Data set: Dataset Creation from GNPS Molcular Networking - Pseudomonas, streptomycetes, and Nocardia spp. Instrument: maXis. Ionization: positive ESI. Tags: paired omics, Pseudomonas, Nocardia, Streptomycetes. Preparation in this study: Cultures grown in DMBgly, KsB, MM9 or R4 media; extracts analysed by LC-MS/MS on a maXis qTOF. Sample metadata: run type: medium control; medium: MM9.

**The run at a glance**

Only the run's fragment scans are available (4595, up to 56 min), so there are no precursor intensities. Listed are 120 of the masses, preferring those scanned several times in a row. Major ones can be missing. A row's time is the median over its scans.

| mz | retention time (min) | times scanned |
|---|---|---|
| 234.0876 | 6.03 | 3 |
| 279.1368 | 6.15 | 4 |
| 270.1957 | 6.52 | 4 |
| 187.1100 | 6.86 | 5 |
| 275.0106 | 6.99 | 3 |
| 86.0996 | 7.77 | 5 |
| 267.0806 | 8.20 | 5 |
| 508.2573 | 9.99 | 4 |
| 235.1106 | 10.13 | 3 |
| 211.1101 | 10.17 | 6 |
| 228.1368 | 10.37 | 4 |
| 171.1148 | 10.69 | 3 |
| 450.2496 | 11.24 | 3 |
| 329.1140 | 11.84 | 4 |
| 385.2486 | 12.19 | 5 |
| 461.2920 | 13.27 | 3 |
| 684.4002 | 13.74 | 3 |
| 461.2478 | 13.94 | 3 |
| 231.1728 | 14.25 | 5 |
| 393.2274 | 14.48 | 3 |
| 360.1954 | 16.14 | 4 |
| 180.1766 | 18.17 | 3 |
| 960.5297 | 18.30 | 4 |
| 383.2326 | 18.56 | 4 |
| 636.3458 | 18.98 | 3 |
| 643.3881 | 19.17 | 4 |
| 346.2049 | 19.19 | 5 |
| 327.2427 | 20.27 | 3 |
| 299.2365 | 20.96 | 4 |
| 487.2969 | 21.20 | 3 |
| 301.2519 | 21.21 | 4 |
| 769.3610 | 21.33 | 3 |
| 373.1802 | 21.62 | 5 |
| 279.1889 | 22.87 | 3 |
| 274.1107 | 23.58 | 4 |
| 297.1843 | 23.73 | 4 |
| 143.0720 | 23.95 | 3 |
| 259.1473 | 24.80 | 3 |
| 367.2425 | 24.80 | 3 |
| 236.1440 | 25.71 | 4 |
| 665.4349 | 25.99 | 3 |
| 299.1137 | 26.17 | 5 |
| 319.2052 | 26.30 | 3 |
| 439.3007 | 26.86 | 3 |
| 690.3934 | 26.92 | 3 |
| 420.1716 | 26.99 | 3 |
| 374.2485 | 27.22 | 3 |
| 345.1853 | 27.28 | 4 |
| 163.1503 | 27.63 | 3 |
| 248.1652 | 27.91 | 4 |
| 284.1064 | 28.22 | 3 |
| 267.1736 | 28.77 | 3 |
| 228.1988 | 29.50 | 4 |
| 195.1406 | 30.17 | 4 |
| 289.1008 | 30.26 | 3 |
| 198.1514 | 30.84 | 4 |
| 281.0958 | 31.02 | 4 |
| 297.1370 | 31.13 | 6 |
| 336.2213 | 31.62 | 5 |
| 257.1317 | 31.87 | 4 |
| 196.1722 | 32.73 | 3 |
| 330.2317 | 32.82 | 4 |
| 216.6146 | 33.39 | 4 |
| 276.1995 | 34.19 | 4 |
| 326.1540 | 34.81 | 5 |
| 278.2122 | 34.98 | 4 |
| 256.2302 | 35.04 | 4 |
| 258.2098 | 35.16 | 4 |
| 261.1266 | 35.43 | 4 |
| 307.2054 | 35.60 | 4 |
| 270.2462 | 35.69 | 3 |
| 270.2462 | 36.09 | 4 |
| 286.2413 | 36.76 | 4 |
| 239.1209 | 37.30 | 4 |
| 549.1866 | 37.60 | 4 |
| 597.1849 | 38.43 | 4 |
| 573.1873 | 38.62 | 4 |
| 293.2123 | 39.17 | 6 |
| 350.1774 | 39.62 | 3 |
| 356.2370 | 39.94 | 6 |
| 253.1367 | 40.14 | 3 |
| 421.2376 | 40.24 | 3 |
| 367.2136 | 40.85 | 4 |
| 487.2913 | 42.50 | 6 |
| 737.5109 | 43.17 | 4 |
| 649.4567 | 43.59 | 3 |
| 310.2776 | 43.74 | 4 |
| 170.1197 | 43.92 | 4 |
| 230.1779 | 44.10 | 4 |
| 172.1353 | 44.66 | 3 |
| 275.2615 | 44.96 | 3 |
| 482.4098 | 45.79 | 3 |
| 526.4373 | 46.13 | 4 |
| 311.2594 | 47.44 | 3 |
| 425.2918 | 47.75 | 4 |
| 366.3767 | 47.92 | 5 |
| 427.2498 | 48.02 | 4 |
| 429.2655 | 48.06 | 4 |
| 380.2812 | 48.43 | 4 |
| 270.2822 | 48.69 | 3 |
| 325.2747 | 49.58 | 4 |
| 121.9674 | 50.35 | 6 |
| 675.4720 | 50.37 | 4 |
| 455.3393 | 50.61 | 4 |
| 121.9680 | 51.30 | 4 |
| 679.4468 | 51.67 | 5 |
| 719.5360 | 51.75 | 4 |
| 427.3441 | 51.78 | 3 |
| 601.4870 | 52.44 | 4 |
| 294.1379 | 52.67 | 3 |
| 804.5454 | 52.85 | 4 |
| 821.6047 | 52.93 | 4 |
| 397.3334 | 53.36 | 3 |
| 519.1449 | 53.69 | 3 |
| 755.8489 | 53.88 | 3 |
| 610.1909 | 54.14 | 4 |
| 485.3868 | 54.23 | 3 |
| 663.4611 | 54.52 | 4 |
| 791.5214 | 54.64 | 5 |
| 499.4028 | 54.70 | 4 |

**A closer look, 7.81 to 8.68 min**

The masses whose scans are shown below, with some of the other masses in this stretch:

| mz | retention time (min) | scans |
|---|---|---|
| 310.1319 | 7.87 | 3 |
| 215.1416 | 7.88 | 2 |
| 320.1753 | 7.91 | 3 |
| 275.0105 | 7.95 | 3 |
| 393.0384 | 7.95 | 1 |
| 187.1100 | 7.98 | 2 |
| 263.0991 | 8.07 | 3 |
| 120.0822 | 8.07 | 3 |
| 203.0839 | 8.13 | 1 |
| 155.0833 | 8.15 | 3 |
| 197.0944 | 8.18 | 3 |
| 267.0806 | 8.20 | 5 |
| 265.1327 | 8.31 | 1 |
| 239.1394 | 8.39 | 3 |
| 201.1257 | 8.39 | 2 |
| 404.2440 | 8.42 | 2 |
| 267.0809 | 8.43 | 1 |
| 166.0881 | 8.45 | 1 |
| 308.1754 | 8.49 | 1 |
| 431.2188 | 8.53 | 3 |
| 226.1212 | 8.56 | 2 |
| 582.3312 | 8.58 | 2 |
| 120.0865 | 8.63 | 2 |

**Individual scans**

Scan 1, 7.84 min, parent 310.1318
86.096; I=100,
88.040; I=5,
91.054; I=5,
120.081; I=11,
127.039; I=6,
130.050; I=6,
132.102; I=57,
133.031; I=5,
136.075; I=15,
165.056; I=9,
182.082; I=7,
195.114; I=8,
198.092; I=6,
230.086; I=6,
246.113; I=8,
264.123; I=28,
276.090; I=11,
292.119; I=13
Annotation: Composition C15H20NO6+; not identified further.
Fragment ions: m/z 86.096 C5H12N+ | m/z 88.040 C3H6NO2+ | m/z 91.054 C7H7+ | m/z 120.081 C8H10N+ | m/z 127.039 C6H7O3+ | m/z 130.050 C5H8NO3+ | m/z 132.102 C6H14NO2+ | m/z 136.075 C8H10NO+ | m/z 165.056 C9H9O3+ | m/z 182.082 C9H12NO3+ | m/z 198.092 C13H12NO+ | m/z 246.113 C14H16NO3+ | m/z 264.123 C14H18NO4+ | m/z 292.119 C15H18NO5+

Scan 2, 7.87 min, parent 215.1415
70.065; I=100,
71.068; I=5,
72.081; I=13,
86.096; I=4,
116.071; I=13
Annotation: Tentatively H-Pro-Val-OH, CC(C)C(NC(=O)C1CCCN1)C(=O)O or a related isomer (C10H18N2O3, [M+H]+). Class: Carboxylic acids and derivatives.
Fragment ions: m/z 70.065 C4H8N+ | m/z 72.081 C4H10N+ | m/z 86.096 C5H12N+ | m/z 116.071 C5H10NO2+

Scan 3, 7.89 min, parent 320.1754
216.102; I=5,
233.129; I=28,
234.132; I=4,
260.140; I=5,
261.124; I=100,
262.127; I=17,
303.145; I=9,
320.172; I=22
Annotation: Tentatively N=C(N)NCCCC1NC(=O)C(Cc2ccc(O)cc2)NC1=O or a related isomer (C15H21N5O3, [M+H]+).
Fragment ions: m/z 216.102 C13H14NO2+ | m/z 233.129 C13H17N2O2+ | m/z 260.140 C14H18N3O2+ | m/z 261.124 C14H17N2O3+ | m/z 303.145 C15H19N4O3+ | m/z 320.172 C15H22N5O3+ precursor

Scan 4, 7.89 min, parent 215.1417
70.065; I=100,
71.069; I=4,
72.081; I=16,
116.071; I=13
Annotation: Tentatively H-Pro-Val-OH, CC(C)C(NC(=O)C1CCCN1)C(=O)O or a related isomer (C10H18N2O3, [M+H]+).
Fragment ions: m/z 70.065 C4H8N+ | m/z 72.081 C4H10N+ | m/z 116.071 C5H10NO2+

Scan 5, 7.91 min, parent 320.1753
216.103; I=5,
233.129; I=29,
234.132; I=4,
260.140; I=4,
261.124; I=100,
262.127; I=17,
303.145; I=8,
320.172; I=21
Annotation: Tentatively N=C(N)NCCCC1NC(=O)C(Cc2ccc(O)cc2)NC1=O or a related isomer (C15H21N5O3, [M+H]+).
Fragment ions: m/z 216.103 C13H14NO2+ | m/z 233.129 C13H17N2O2+ | m/z 260.140 C14H18N3O2+ | m/z 261.124 C14H17N2O3+ | m/z 303.145 C15H19N4O3+ | m/z 320.172 C15H22N5O3+ precursor

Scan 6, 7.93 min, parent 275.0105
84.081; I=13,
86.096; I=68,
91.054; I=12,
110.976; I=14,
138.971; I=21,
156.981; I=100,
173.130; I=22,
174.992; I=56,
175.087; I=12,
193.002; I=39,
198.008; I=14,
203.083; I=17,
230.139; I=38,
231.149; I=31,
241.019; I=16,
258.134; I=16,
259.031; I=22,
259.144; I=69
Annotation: Losses from the precursor: H2S to 241.019.

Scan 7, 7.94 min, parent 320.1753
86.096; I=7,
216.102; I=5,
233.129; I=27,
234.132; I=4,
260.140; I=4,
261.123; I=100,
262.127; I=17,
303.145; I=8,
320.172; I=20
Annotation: Tentatively N=C(N)NCCCC1NC(=O)C(Cc2ccc(O)cc2)NC1=O or a related isomer (C15H21N5O3, [M+H]+).
Fragment ions: m/z 86.096 C5H12N+ | m/z 216.102 C13H14NO2+ | m/z 233.129 C13H17N2O2+ | m/z 260.140 C14H18N3O2+ | m/z 261.123 C14H17N2O3+ | m/z 303.145 C15H19N4O3+ | m/z 320.172 C15H22N5O3+ precursor

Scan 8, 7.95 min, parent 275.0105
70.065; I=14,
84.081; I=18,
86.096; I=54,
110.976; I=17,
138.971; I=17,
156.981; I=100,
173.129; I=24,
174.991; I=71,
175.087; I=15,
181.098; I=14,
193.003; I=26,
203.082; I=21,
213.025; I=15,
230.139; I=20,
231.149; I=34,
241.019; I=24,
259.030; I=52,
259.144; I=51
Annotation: Losses from the precursor: H2S to 241.019. Low-mass fragments fit 70.065 C4H8N+.

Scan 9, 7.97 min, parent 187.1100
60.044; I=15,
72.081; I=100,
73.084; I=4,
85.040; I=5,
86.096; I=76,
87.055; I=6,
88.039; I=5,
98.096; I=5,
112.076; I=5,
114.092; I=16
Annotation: Ion C8H15N2O3+, likely [M+H]+ of C8H14N2O3; structure open. Class: Carboxylic acids and derivatives.
Ranked candidates for C8H14N2O3 [M+H]+: 0.19 3-(hydroxymethyl)-6-propan-2-ylpiperazine-2,5-dione, CC(C)C1NC(=O)C(CO)NC1=O | 0.81 something else
Fragment ions: m/z 60.044 C2H6NO+ | m/z 72.081 C4H10N+ | m/z 85.040 C3H5N2O+ | m/z 86.096 C5H12N+ | m/z 87.055 C3H7N2O+ | m/z 88.039 C3H6NO2+ | m/z 98.096 C6H12N+ | m/z 112.076 C6H10NO+ | m/z 114.092 C6H12NO+

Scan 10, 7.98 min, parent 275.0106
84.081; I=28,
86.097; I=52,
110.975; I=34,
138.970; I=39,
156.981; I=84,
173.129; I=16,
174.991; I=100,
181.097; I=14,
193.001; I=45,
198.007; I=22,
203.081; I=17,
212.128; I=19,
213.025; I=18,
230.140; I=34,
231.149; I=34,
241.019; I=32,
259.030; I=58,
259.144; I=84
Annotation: Losses from the precursor: H2S to 241.019.

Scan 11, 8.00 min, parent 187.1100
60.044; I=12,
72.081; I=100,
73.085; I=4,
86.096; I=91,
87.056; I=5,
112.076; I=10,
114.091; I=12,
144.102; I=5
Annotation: Ion C8H15N2O3+, likely [M+H]+ of C8H14N2O3; structure open.
Ranked candidates for C8H14N2O3 [M+H]+: 0.19 3-(hydroxymethyl)-6-propan-2-ylpiperazine-2,5-dione, CC(C)C1NC(=O)C(CO)NC1=O | 0.81 something else
Fragment ions: m/z 60.044 C2H6NO+ | m/z 72.081 C4H10N+ | m/z 86.096 C5H12N+ | m/z 87.056 C3H7N2O+ | m/z 112.076 C6H10NO+ | m/z 114.091 C6H12NO+ | m/z 144.102 C7H14NO2+

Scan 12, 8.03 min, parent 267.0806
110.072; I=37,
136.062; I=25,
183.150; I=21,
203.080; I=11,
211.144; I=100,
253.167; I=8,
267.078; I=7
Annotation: Low-mass fragments fit 136.062 C5H6N5+. Possible markers: 136.062 (protonated adenine).

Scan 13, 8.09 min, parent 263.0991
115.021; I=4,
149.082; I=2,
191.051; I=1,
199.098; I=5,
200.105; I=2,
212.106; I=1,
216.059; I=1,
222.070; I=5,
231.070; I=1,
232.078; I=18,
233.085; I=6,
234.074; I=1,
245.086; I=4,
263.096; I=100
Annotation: Best structure, with high confidence: Thiochrome, CC1=C(CCO)SC2=Nc3nc(C)ncc3CN21 (C12H14N4OS, [M+H]+). Class: Diazines.
Ranked candidates for C12H14N4OS [M+H]+: 0.94 Thiochrome, CC1=C(CCO)SC2=Nc3nc(C)ncc3CN21 | 0.06 something else
Fragment ions: m/z 115.021 C5H7OS+ | m/z 149.082 C7H9N4+ | m/z 199.098 C11H11N4+ | m/z 216.059 C11H10N3S+ | m/z 222.070 C10H12N3OS+ | m/z 231.070 C11H11N4S+ | m/z 232.078 C11H12N4S+• | m/z 245.086 C12H13N4S+ | m/z 263.096 C12H15N4OS+ precursor

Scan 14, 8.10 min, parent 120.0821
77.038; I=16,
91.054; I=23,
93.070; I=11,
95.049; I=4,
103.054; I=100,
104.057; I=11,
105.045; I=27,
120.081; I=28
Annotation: Composition C8H10N+; not identified further.
Fragment ions: m/z 77.038 C6H5+ | m/z 91.054 C7H7+ | m/z 93.070 C7H9+ | m/z 103.054 C8H7+ | m/z 120.081 C8H10N+ precursor

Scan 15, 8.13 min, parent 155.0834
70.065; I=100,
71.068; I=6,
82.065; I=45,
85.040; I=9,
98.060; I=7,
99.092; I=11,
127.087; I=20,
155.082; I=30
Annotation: [M+H]+ of C7H10N2O2; probably Cyclo-prolylglycine, O=C1NCC(=O)N2CCCC12 or a near isomer. Class: Carboxylic acids and derivatives.
Ranked candidates for C7H10N2O2 [M+H]+: 0.39 Cyclo-prolylglycine, O=C1NCC(=O)N2CCCC12 | 0.61 something else
Fragment ions: m/z 70.065 C4H8N+ | m/z 82.065 C5H8N+ | m/z 85.040 C3H5N2O+ | m/z 98.060 C5H8NO+ | m/z 99.092 C5H11N2+ | m/z 127.087 C6H11N2O+ | m/z 155.082 C7H11N2O2+ precursor

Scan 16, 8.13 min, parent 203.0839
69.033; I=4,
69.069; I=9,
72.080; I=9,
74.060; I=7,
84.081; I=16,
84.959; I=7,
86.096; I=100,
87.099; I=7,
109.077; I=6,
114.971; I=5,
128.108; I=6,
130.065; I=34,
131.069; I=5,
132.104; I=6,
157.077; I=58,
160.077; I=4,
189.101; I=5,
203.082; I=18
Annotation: Ion C11H11N2O2+, likely [M+H]+ of C11H10N2O2; structure open.

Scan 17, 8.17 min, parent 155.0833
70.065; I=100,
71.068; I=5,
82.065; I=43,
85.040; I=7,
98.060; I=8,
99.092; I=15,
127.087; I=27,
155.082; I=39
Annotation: [M+H]+ of C7H10N2O2; probably Cyclo-prolylglycine, O=C1NCC(=O)N2CCCC12 or a near isomer.
Ranked candidates for C7H10N2O2 [M+H]+: 0.39 Cyclo-prolylglycine, O=C1NCC(=O)N2CCCC12 | 0.61 something else
Fragment ions: m/z 70.065 C4H8N+ | m/z 82.065 C5H8N+ | m/z 85.040 C3H5N2O+ | m/z 98.060 C5H8NO+ | m/z 99.092 C5H11N2+ | m/z 127.087 C6H11N2O+ | m/z 155.082 C7H11N2O2+ precursor

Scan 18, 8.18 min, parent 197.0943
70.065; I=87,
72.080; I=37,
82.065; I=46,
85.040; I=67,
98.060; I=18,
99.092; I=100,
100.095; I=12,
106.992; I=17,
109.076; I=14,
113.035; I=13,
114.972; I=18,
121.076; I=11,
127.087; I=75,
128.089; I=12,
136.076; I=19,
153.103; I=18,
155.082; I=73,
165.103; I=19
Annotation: Tentative composition C9H13N2O3+.
Fragment ions: m/z 70.065 C4H8N+ | m/z 72.080 C4H10N+ | m/z 82.065 C5H8N+ | m/z 85.040 C3H5N2O+ | m/z 98.060 C5H8NO+ | m/z 99.092 C5H11N2+ | m/z 109.076 C6H9N2+ | m/z 113.035 C4H5N2O2+ | m/z 121.076 C7H9N2+ | m/z 127.087 C6H11N2O+ | m/z 136.076 C8H10NO+ | m/z 153.103 C8H13N2O+ | m/z 155.082 C7H11N2O2+

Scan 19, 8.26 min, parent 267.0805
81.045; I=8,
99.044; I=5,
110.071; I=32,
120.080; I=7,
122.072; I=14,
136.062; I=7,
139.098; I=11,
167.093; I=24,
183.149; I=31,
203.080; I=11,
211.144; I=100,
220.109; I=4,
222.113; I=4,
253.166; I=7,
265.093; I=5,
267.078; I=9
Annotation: Tentative composition C10H16N2NaO3S+. Another ion of the same compound would help confirm this. Some main peaks are unassigned, so the spectrum may be mixed.

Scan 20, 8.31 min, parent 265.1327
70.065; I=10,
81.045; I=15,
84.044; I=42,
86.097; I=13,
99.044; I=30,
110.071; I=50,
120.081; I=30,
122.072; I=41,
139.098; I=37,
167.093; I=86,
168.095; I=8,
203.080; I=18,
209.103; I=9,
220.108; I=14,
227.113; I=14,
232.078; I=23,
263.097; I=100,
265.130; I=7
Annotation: Losses from the precursor: CH3NO to 220.108. Low-mass fragments fit 120.081 C8H10N+, 99.044 C5H7O2+, 86.097 C5H12N+, 84.044 C4H6NO+, 81.045 C4H5N2+, 70.065 C4H8N+. Possible markers: 120.081 (phenylalanine immonium), 84.044 (glutamate or glutamine fragment).

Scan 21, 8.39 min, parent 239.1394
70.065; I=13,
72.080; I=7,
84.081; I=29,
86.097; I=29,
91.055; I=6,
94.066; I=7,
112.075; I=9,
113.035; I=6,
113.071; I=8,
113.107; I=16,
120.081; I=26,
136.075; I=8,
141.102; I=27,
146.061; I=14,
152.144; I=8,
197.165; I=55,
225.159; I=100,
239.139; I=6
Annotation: Tentative composition C10H20N2NaO3+. The call may need more than this one scan. Some main peaks are unassigned, so the spectrum may be mixed.

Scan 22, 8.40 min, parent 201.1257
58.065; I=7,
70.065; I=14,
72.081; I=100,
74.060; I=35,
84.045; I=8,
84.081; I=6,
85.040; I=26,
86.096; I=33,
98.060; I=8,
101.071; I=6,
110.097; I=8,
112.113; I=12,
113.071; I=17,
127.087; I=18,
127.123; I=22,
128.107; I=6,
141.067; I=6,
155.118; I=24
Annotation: Ion C9H17N2O3+, likely [M+H]+ of C9H16N2O3; structure open.
Ranked candidates for C9H16N2O3 [M+H]+: 0.14 3-[(1R)-1-hydroxyethyl]-6-propan-2-ylpiperazine-2,5-dione, CC(C)C1NC(=O)C(C(C)O)NC1=O | 0.86 something else
Fragment ions: m/z 58.065 C3H8N+ | m/z 70.065 C4H8N+ | m/z 72.081 C4H10N+ | m/z 74.060 C3H8NO+ | m/z 84.045 C4H6NO+ | m/z 84.081 C5H10N+ | m/z 85.040 C3H5N2O+ | m/z 86.096 C5H12N+ | m/z 98.060 C5H8NO+ | m/z 101.071 C4H9N2O+ | m/z 110.097 C7H12N+ | m/z 112.113 C7H14N+ | m/z 113.071 C5H9N2O+ | m/z 127.087 C6H11N2O+ | m/z 127.123 C7H15N2+ | m/z 128.107 C7H14NO+ | m/z 141.067 C6H9N2O2+ | m/z 155.118 C8H15N2O+

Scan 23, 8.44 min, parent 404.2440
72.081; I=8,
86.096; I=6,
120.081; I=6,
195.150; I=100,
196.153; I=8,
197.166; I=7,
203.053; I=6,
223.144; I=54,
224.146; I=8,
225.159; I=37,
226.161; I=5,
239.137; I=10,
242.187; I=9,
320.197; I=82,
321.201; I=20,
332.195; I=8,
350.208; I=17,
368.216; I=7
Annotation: Ion C18H34N3O7+, likely [M+H]+ of C18H33N3O7; structure open.
Fragment ions: m/z 72.081 C4H10N+ | m/z 86.096 C5H12N+ | m/z 120.081 C8H10N+ | m/z 195.150 C11H19N2O+ | m/z 197.166 C11H21N2O+ | m/z 223.144 C12H19N2O2+ | m/z 225.159 C12H21N2O2+ | m/z 242.187 C12H24N3O2+ | m/z 320.197 C17H26N3O3+ | m/z 350.208 C18H28N3O4+

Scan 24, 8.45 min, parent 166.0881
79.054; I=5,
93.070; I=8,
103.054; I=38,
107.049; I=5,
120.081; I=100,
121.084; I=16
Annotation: Level 2: Phenylalanine | C9H11NO2 | [M+H]+ | NC(Cc1ccccc1)C(=O)O A positional isomer or stereoisomer could give the same spectrum.
Fragment ions: m/z 79.054 C6H7+ (piece *c1ccccc1) | m/z 93.070 C7H9+ (piece *Cc1ccccc1) | m/z 103.054 C8H7+ | m/z 107.049 C7H7O+ | m/z 120.081 C8H10N+ phenylalanine immonium

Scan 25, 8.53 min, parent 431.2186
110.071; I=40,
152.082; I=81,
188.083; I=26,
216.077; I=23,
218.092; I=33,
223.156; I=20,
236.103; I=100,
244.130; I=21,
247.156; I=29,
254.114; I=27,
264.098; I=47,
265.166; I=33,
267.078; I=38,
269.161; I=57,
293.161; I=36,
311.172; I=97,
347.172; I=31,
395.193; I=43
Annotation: Ion C18H31N4O8+, likely [M+H]+ of C18H30N4O8; structure open. Class: Carboxylic acids and derivatives.
Ranked candidates for C18H30N4O8 [M+H]+: 0.10 CC(C)CC(NC(=O)C(Cc1c[nH]cn1)NCC1(O)OC(CO)C(O)C1O)C(=O)O (in silico) | 0.06 CC(C)CC(NC(=O)C(Cc1cnc[nH]1)NC1OC(CO)C(O)C(O)C1O)C(=O)O | 0.84 something else
Fragment ions: m/z 110.071 C5H8N3+ | m/z 152.082 C7H10N3O+ | m/z 188.083 C10H10N3O+ | m/z 216.077 C11H10N3O2+ | m/z 218.092 C11H12N3O2+ | m/z 223.156 C11H19N4O+ | m/z 236.103 C11H14N3O3+ | m/z 244.130 C10H18N3O4+ | m/z 247.156 C13H19N4O+ | m/z 254.114 C11H16N3O4+ | m/z 265.166 C13H21N4O2+ | m/z 269.161 C12H21N4O3+ | m/z 293.161 C14H21N4O3+ | m/z 311.172 C14H23N4O4+ | m/z 347.172 C17H23N4O4+ | m/z 395.193 C18H27N4O6+

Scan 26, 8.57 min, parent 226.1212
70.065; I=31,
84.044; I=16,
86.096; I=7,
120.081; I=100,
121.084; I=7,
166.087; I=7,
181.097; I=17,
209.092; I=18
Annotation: Tentative composition C10H16N3O3+.
Ranked candidates: 0.07 N-carbamoylphenylalanine, NC(=O)NC(Cc1ccccc1)C(=O)O as [M+NH4]+ | 0.03 5-oxo-N-(pyrrolidine-2-carbonyl)pyrrolidine-2-carboxamide, O=C1CCC(C(=O)NC(=O)C2CCCN2)N1 as [M+H]+ | 0.90 something else
Fragment ions: m/z 70.065 C4H8N+ | m/z 84.044 C4H6NO+ | m/z 86.096 C5H12N+ | m/z 120.081 C8H10N+ | m/z 166.087 C9H12NO2+ | m/z 181.097 C9H13N2O2+ | m/z 209.092 C10H13N2O3+

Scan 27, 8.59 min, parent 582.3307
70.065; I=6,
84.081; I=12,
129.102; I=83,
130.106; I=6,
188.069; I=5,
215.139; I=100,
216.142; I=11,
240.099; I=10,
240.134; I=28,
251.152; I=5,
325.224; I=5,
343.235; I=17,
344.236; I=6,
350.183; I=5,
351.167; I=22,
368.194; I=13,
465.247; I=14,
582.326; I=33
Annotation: Ion C26H44N7O8+, likely [M+H]+ of C26H43N7O8; structure open.
Fragment ions: m/z 70.065 C4H8N+ | m/z 84.081 C5H10N+ | m/z 129.102 C6H13N2O+ | m/z 188.069 C7H6N7+ | m/z 215.139 C10H19N2O3+ | m/z 240.134 C11H18N3O3+ | m/z 325.224 C16H29N4O3+ | m/z 343.235 C16H31N4O4+ | m/z 351.167 C16H23N4O5+ | m/z 582.326 C26H44N7O8+ precursor

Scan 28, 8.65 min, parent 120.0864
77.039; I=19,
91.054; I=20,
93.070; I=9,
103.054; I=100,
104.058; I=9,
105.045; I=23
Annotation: Unknown.

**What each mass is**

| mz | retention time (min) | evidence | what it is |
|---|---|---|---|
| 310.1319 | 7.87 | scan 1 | C15H20NO6+ |
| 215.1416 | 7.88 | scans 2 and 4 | tentatively H-Pro-Val-OH or an isomer, C10H18N2O3 [M+H]+ |
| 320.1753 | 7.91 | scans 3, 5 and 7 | tentatively N=C(N)NCCCC1NC(=O)C(Cc2ccc(O)cc2)NC1=O or an isomer, C15H21N5O3 [M+H]+ |
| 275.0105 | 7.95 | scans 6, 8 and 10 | no label |
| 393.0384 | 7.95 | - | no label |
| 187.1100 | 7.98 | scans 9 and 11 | probably C8H14N2O3 [M+H]+ |
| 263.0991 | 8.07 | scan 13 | Thiochrome, C12H14N4OS [M+H]+ |
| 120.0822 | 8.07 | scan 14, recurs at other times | C8H10N+ (perhaps background, or a peak's tail) |
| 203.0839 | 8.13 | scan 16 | probably C11H10N2O2 [M+H]+ |
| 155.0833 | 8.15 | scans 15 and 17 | likely Cyclo-prolylglycine or an isomer, C7H10N2O2 [M+H]+ |
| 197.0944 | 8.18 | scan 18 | tentatively C9H13N2O3+ |
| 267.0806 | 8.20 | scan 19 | tentatively C10H16N2NaO3S+ (the spectrum may be mixed) |
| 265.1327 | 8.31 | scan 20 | no label |
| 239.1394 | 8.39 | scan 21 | tentatively C10H20N2NaO3+ (the spectrum may be mixed) |
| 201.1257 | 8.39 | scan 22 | probably C9H16N2O3 [M+H]+ |
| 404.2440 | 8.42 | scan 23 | probably C18H33N3O7 [M+H]+ |
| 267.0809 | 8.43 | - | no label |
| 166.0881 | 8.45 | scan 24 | putatively Phenylalanine, C9H11NO2 [M+H]+ |
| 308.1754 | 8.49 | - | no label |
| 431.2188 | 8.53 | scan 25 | probably C18H30N4O8 [M+H]+ |
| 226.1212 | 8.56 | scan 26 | tentatively C10H16N3O3+ |
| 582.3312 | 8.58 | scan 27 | probably C26H43N7O8 [M+H]+ |
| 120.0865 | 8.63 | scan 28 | no label |